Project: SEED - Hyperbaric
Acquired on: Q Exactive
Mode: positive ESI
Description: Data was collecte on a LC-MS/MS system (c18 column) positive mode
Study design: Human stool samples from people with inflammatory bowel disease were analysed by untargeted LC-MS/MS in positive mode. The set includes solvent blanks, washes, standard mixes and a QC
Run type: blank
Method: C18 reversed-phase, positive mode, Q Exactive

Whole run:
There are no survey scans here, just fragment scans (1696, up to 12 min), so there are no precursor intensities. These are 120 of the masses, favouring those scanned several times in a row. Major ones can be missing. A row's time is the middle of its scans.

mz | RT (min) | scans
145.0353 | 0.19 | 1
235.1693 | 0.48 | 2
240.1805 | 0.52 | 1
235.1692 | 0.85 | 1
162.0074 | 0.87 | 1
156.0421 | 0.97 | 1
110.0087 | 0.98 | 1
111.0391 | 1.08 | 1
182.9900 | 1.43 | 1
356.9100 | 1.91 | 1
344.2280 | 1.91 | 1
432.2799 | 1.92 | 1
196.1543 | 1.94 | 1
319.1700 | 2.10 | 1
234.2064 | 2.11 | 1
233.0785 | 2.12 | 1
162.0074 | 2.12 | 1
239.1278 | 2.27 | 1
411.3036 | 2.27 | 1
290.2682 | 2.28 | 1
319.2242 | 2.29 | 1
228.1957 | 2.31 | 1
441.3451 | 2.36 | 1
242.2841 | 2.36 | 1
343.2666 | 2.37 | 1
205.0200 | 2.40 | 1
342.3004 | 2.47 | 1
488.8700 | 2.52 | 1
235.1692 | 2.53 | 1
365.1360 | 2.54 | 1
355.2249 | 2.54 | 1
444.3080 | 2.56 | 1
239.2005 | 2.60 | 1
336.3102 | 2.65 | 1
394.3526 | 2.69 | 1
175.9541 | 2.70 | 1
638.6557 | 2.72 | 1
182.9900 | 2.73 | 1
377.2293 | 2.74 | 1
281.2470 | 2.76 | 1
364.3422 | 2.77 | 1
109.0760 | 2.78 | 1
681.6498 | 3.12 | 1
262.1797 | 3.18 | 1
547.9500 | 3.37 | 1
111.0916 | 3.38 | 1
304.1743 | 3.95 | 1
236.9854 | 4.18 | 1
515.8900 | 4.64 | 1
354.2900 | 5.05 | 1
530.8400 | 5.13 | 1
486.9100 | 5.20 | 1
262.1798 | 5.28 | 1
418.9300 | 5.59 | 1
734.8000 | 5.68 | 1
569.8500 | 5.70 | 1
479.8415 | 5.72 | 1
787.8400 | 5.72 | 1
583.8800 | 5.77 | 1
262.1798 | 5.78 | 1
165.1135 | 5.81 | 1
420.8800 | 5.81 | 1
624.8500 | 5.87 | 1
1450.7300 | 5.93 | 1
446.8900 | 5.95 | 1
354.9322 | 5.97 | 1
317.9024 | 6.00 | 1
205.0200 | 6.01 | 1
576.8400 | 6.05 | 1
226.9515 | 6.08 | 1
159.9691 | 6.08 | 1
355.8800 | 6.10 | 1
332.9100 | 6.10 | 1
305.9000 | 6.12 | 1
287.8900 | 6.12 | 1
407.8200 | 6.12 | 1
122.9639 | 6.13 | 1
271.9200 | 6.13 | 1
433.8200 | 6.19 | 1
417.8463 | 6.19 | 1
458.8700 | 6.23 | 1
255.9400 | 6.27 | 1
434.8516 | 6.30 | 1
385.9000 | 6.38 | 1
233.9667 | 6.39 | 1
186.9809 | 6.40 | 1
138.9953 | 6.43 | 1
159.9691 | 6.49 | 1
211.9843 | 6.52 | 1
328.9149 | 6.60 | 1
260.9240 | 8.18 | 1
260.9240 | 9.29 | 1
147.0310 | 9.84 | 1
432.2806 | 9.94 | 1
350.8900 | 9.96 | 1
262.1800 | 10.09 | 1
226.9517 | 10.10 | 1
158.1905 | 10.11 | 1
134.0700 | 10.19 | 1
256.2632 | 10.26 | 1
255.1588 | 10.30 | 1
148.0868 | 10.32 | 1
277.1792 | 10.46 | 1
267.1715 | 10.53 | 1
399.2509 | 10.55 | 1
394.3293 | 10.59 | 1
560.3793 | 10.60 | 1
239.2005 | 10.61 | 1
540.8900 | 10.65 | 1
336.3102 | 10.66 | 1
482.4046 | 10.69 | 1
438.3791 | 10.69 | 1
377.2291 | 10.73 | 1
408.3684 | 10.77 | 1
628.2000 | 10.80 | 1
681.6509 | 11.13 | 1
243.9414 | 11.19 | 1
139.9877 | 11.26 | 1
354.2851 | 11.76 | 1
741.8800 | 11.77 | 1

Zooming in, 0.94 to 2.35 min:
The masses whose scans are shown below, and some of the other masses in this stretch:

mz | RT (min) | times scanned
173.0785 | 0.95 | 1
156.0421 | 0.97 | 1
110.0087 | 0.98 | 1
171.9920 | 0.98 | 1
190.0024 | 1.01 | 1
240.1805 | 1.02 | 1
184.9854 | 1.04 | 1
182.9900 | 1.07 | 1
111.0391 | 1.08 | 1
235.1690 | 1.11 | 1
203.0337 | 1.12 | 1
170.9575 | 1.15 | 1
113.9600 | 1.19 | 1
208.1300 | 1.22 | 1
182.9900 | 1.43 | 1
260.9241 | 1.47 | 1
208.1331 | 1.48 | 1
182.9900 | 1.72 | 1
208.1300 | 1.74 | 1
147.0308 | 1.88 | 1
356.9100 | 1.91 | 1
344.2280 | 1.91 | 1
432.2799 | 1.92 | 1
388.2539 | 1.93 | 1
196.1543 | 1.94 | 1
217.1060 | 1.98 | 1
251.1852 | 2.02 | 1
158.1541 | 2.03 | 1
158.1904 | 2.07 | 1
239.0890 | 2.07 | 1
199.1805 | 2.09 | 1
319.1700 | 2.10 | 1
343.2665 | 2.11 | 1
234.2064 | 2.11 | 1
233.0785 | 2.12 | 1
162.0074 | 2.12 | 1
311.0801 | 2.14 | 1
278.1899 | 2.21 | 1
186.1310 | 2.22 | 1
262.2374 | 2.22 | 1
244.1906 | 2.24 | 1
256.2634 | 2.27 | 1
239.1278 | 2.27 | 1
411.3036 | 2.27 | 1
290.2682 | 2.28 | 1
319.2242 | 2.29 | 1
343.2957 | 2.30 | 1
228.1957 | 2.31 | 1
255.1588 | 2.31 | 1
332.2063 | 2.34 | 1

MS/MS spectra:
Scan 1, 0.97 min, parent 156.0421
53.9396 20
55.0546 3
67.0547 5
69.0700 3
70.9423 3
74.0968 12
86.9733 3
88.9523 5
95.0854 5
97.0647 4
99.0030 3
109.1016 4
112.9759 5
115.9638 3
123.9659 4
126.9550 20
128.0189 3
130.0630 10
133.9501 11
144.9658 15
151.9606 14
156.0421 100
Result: Not annotated.

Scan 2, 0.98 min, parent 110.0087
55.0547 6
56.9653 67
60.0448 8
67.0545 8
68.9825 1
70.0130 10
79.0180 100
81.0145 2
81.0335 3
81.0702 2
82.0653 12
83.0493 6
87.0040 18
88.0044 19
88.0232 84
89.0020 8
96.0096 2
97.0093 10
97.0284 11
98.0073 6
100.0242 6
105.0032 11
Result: Reads as magnesium adduct ion (MgC3H4NO2+). (p = 0.71)

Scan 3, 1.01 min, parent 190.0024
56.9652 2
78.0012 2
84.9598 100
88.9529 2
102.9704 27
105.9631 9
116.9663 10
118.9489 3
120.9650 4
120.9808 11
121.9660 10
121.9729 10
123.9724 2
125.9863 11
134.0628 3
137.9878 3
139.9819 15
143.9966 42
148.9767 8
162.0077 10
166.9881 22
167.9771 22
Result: Likely inorganic or metal-containing ion. (p = 0.80)

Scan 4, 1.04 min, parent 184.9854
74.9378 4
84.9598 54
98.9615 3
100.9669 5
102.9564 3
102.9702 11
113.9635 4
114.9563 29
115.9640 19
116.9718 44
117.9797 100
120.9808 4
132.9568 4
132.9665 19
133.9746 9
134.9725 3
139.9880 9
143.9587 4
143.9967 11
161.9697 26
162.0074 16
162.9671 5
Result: Likely inorganic or metal-containing ion. (p = 0.80)

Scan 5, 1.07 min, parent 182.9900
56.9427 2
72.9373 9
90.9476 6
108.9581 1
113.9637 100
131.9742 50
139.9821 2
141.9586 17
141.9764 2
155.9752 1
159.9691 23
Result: Likely inorganic or metal-containing ion. (p = 0.80)

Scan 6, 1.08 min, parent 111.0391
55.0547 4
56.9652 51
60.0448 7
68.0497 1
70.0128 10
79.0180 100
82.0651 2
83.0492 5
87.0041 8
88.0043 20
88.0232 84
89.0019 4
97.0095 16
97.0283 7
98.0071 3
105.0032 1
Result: Unknown.

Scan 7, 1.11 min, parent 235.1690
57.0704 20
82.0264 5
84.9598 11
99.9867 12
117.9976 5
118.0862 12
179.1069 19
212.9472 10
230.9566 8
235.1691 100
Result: Composition C15H23O2+; not identified further.

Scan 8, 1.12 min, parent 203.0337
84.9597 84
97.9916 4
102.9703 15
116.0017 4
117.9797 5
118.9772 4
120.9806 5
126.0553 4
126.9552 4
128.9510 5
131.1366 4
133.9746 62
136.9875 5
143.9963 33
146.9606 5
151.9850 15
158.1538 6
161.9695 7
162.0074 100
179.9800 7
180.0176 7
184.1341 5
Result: Reads as calcium adduct ion (CaC5H11N2O4+). (p = 0.66)

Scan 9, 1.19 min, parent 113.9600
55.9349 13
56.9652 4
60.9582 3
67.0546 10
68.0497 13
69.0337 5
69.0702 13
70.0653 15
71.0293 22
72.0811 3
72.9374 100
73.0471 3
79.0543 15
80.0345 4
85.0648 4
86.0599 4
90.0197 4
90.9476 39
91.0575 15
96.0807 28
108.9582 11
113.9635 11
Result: Unassigned.

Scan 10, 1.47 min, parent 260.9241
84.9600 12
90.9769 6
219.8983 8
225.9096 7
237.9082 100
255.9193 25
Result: Likely inorganic or metal-containing ion. (p = 0.80)

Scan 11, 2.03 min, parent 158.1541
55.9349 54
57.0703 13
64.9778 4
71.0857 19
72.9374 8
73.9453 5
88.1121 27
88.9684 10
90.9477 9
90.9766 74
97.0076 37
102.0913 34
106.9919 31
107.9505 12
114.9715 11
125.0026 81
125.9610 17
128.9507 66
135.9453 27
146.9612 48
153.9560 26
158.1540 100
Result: C9H20NO+; most likely C9H19NO as [M+H]+. No structure assigned. Some main peaks are unassigned, so the spectrum may be mixed.

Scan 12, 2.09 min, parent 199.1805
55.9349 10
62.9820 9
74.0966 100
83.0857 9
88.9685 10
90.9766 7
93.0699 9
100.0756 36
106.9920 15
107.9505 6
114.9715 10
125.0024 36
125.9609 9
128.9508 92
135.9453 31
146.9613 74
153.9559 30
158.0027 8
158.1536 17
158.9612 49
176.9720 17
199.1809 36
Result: Ion formula probably C11H23N2O+. Another ion of the same compound would help confirm this. Some main peaks are unassigned, so the spectrum may be mixed.

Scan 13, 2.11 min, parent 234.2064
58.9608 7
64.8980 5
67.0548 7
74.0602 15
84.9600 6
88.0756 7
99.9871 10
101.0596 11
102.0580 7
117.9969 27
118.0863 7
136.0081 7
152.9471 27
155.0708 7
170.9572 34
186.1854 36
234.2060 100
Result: C12H28NO3+; most likely C12H27NO3 as [M+H]+. No structure assigned.

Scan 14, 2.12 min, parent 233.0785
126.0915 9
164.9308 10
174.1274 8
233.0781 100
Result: Ion formula probably C11H14NaO4+.

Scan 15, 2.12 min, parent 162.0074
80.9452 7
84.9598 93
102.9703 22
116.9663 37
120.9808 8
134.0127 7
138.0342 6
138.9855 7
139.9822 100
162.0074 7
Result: Likely inorganic or metal-containing ion. (p = 0.80)

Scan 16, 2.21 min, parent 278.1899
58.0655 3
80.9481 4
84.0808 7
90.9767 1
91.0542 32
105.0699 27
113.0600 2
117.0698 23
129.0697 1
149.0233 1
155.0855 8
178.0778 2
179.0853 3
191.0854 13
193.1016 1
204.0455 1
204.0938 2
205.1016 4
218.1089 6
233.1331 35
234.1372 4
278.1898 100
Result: [M+H]+ of Amitriptyline (C20H23N); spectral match. CN(C)CCC=C1c2ccccc2CCc2ccccc21.
Annotated peaks: 58.0655: C3H8N+ dimethyliminium | 84.0808: C5H10N+ | 91.0542: C7H7+ benzyl/tropylium | 105.0699: C8H9+ | 117.0698: C9H9+ | 129.0697: C10H9+ | 155.0855: C12H11+ | 179.0853: C14H11+ (C6H13N lost) | 191.0854: C15H11+ (C5H13N lost) | 193.1016: C15H13+ (C5H11N lost) | 205.1016: C16H13+ from *C=C1c2ccccc2CCc2ccccc21 | 218.1089: C17H14+• | 233.1331: C18H17+ (C2H7N lost) | 278.1898: C20H24N+ precursor

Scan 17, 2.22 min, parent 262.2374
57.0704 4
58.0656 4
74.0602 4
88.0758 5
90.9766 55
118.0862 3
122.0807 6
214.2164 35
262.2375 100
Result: Composition C14H32NO3+; not identified further.

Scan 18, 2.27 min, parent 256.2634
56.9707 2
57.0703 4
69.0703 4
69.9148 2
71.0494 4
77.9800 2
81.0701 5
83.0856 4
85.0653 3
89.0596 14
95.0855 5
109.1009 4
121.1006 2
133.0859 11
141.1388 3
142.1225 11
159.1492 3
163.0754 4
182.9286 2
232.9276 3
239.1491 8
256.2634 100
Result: C16H34NO+; most likely C16H33NO as [M+H]+. No structure assigned.

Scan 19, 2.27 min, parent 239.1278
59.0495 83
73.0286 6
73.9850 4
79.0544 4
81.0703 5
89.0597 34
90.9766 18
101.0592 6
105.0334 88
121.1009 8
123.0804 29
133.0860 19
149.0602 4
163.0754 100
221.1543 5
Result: C13H19O4+; most likely C13H18O4 as [M+H]+. No structure assigned. (p = 0.94).
Annotated peaks: 59.0495: C3H7O+ | 73.0286: C3H5O2+ | 79.0544: C6H7+ | 81.0703: C6H9+ | 89.0597: C4H9O2+ | 101.0592: C5H9O2+ | 105.0334: C7H5O+ | 121.1009: C9H13+ | 123.0804: C8H11O+ | 133.0860: C6H13O3+ | 149.0602: C9H9O2+ (C4H10O2 lost) | 163.0754: C10H11O2+ (C3H8O2 lost)
Structure candidates for C13H18O4 [M+H]+, most likely first: 2-[2-(2-methoxyethoxy)ethoxy]-1-phenylethanone, COCCOCCOCC(=O)c1ccccc1 0.14 | 1-(2-hydroxypropoxy)propan-2-yl benzoate, CC(O)COCC(C)OC(=O)c1ccccc1 0.09 | something else 0.77

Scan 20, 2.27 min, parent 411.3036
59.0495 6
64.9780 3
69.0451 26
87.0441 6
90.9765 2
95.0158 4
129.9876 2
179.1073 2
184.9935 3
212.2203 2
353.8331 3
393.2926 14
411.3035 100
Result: Tentative formulas, best first: C23H43N2O2S+ 0.42. Neutral losses: H2O to 393.2926.

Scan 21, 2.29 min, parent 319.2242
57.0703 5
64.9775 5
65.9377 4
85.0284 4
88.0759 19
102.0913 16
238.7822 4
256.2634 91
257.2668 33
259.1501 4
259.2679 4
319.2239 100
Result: No confident match or formula.

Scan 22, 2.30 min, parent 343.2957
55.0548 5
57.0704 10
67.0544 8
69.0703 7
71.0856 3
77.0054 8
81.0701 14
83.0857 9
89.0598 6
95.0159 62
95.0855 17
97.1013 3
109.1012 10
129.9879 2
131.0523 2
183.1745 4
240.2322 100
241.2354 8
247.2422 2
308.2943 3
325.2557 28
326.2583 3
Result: Composition C19H39N2O3+; not identified further. (p = 1.00).
Annotated peaks: 55.0548: C4H7+ | 57.0704: C4H9+ | 67.0544: C5H7+ | 69.0703: C5H9+ | 81.0701: C6H9+ | 83.0857: C6H11+ | 95.0855: C7H11+ | 109.1012: C8H13+ | 183.1745: C12H23O+ | 240.2322: C15H30NO+

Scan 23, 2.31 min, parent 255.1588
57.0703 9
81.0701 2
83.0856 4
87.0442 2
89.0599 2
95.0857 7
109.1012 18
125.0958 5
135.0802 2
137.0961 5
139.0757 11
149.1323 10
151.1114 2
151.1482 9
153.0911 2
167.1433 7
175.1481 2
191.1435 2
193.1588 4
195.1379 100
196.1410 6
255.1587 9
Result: C14H23O4+; most likely C14H22O4 as [M+H]+. No structure assigned. (p = 0.91).
Annotated peaks: 57.0703: C4H9+ | 95.0857: C7H11+ | 109.1012: C8H13+ | 125.0958: C8H13O+ | 137.0961: C9H13O+ | 139.0757: C8H11O2+ | 149.1323: C11H17+ | 151.1482: C11H19+ | 167.1433: C11H19O+ (C3H4O3 lost) | 195.1379: C12H19O2+ (C2H4O2 lost) | 255.1587: C14H23O4+ precursor

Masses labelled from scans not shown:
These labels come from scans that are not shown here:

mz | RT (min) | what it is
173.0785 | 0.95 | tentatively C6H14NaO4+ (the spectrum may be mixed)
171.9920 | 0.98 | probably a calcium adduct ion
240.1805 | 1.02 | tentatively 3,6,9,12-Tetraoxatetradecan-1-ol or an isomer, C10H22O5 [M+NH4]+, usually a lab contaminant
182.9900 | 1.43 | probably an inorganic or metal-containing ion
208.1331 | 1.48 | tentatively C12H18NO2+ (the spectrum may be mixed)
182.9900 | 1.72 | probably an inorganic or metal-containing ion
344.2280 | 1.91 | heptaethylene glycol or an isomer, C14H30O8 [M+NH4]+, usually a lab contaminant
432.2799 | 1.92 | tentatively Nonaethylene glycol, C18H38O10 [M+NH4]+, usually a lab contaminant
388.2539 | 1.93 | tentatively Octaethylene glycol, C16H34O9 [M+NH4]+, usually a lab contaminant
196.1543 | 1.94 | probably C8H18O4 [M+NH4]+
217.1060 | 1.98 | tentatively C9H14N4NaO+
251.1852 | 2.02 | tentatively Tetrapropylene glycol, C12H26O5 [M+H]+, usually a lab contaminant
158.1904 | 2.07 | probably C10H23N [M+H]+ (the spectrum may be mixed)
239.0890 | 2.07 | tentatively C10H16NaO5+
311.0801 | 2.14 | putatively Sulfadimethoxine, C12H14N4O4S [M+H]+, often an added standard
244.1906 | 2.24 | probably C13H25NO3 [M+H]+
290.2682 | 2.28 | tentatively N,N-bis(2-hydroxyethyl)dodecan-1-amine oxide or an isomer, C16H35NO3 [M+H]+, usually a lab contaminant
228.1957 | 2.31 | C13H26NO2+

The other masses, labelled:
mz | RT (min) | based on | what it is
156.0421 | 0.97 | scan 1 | unlabelled
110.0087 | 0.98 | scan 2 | probably a magnesium adduct ion
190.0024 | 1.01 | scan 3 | probably an inorganic or metal-containing ion
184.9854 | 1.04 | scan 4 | probably an inorganic or metal-containing ion
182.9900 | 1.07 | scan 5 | probably an inorganic or metal-containing ion
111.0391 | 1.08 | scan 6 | unlabelled
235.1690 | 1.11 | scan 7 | probably C15H23O2+
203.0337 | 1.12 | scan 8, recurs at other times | probably a calcium adduct ion (perhaps background, or a peak's tail)
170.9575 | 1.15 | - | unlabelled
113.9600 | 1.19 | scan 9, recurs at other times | unlabelled (perhaps background, or a peak's tail)
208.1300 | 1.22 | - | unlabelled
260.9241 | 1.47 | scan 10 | probably an inorganic or metal-containing ion
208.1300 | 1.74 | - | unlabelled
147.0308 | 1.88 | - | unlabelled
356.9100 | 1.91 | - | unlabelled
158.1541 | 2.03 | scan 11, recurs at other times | probably C9H19NO [M+H]+ (the spectrum may be mixed) (perhaps background, or a peak's tail)
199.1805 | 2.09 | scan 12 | tentatively C11H23N2O+ (the spectrum may be mixed)
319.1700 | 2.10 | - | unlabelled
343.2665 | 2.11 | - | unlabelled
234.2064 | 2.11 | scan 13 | probably C12H27NO3 [M+H]+
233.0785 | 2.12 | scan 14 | tentatively C11H14NaO4+
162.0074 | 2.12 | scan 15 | probably an inorganic or metal-containing ion
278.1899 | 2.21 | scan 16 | putatively Amitriptyline, C20H23N [M+H]+
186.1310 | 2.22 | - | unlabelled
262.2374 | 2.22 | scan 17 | probably C14H32NO3+
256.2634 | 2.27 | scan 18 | probably C16H33NO [M+H]+
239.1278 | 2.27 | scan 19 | probably C13H18O4 [M+H]+
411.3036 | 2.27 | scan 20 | unlabelled
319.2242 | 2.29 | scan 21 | unlabelled
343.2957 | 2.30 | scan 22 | C19H39N2O3+
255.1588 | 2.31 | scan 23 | probably C14H22O4 [M+H]+
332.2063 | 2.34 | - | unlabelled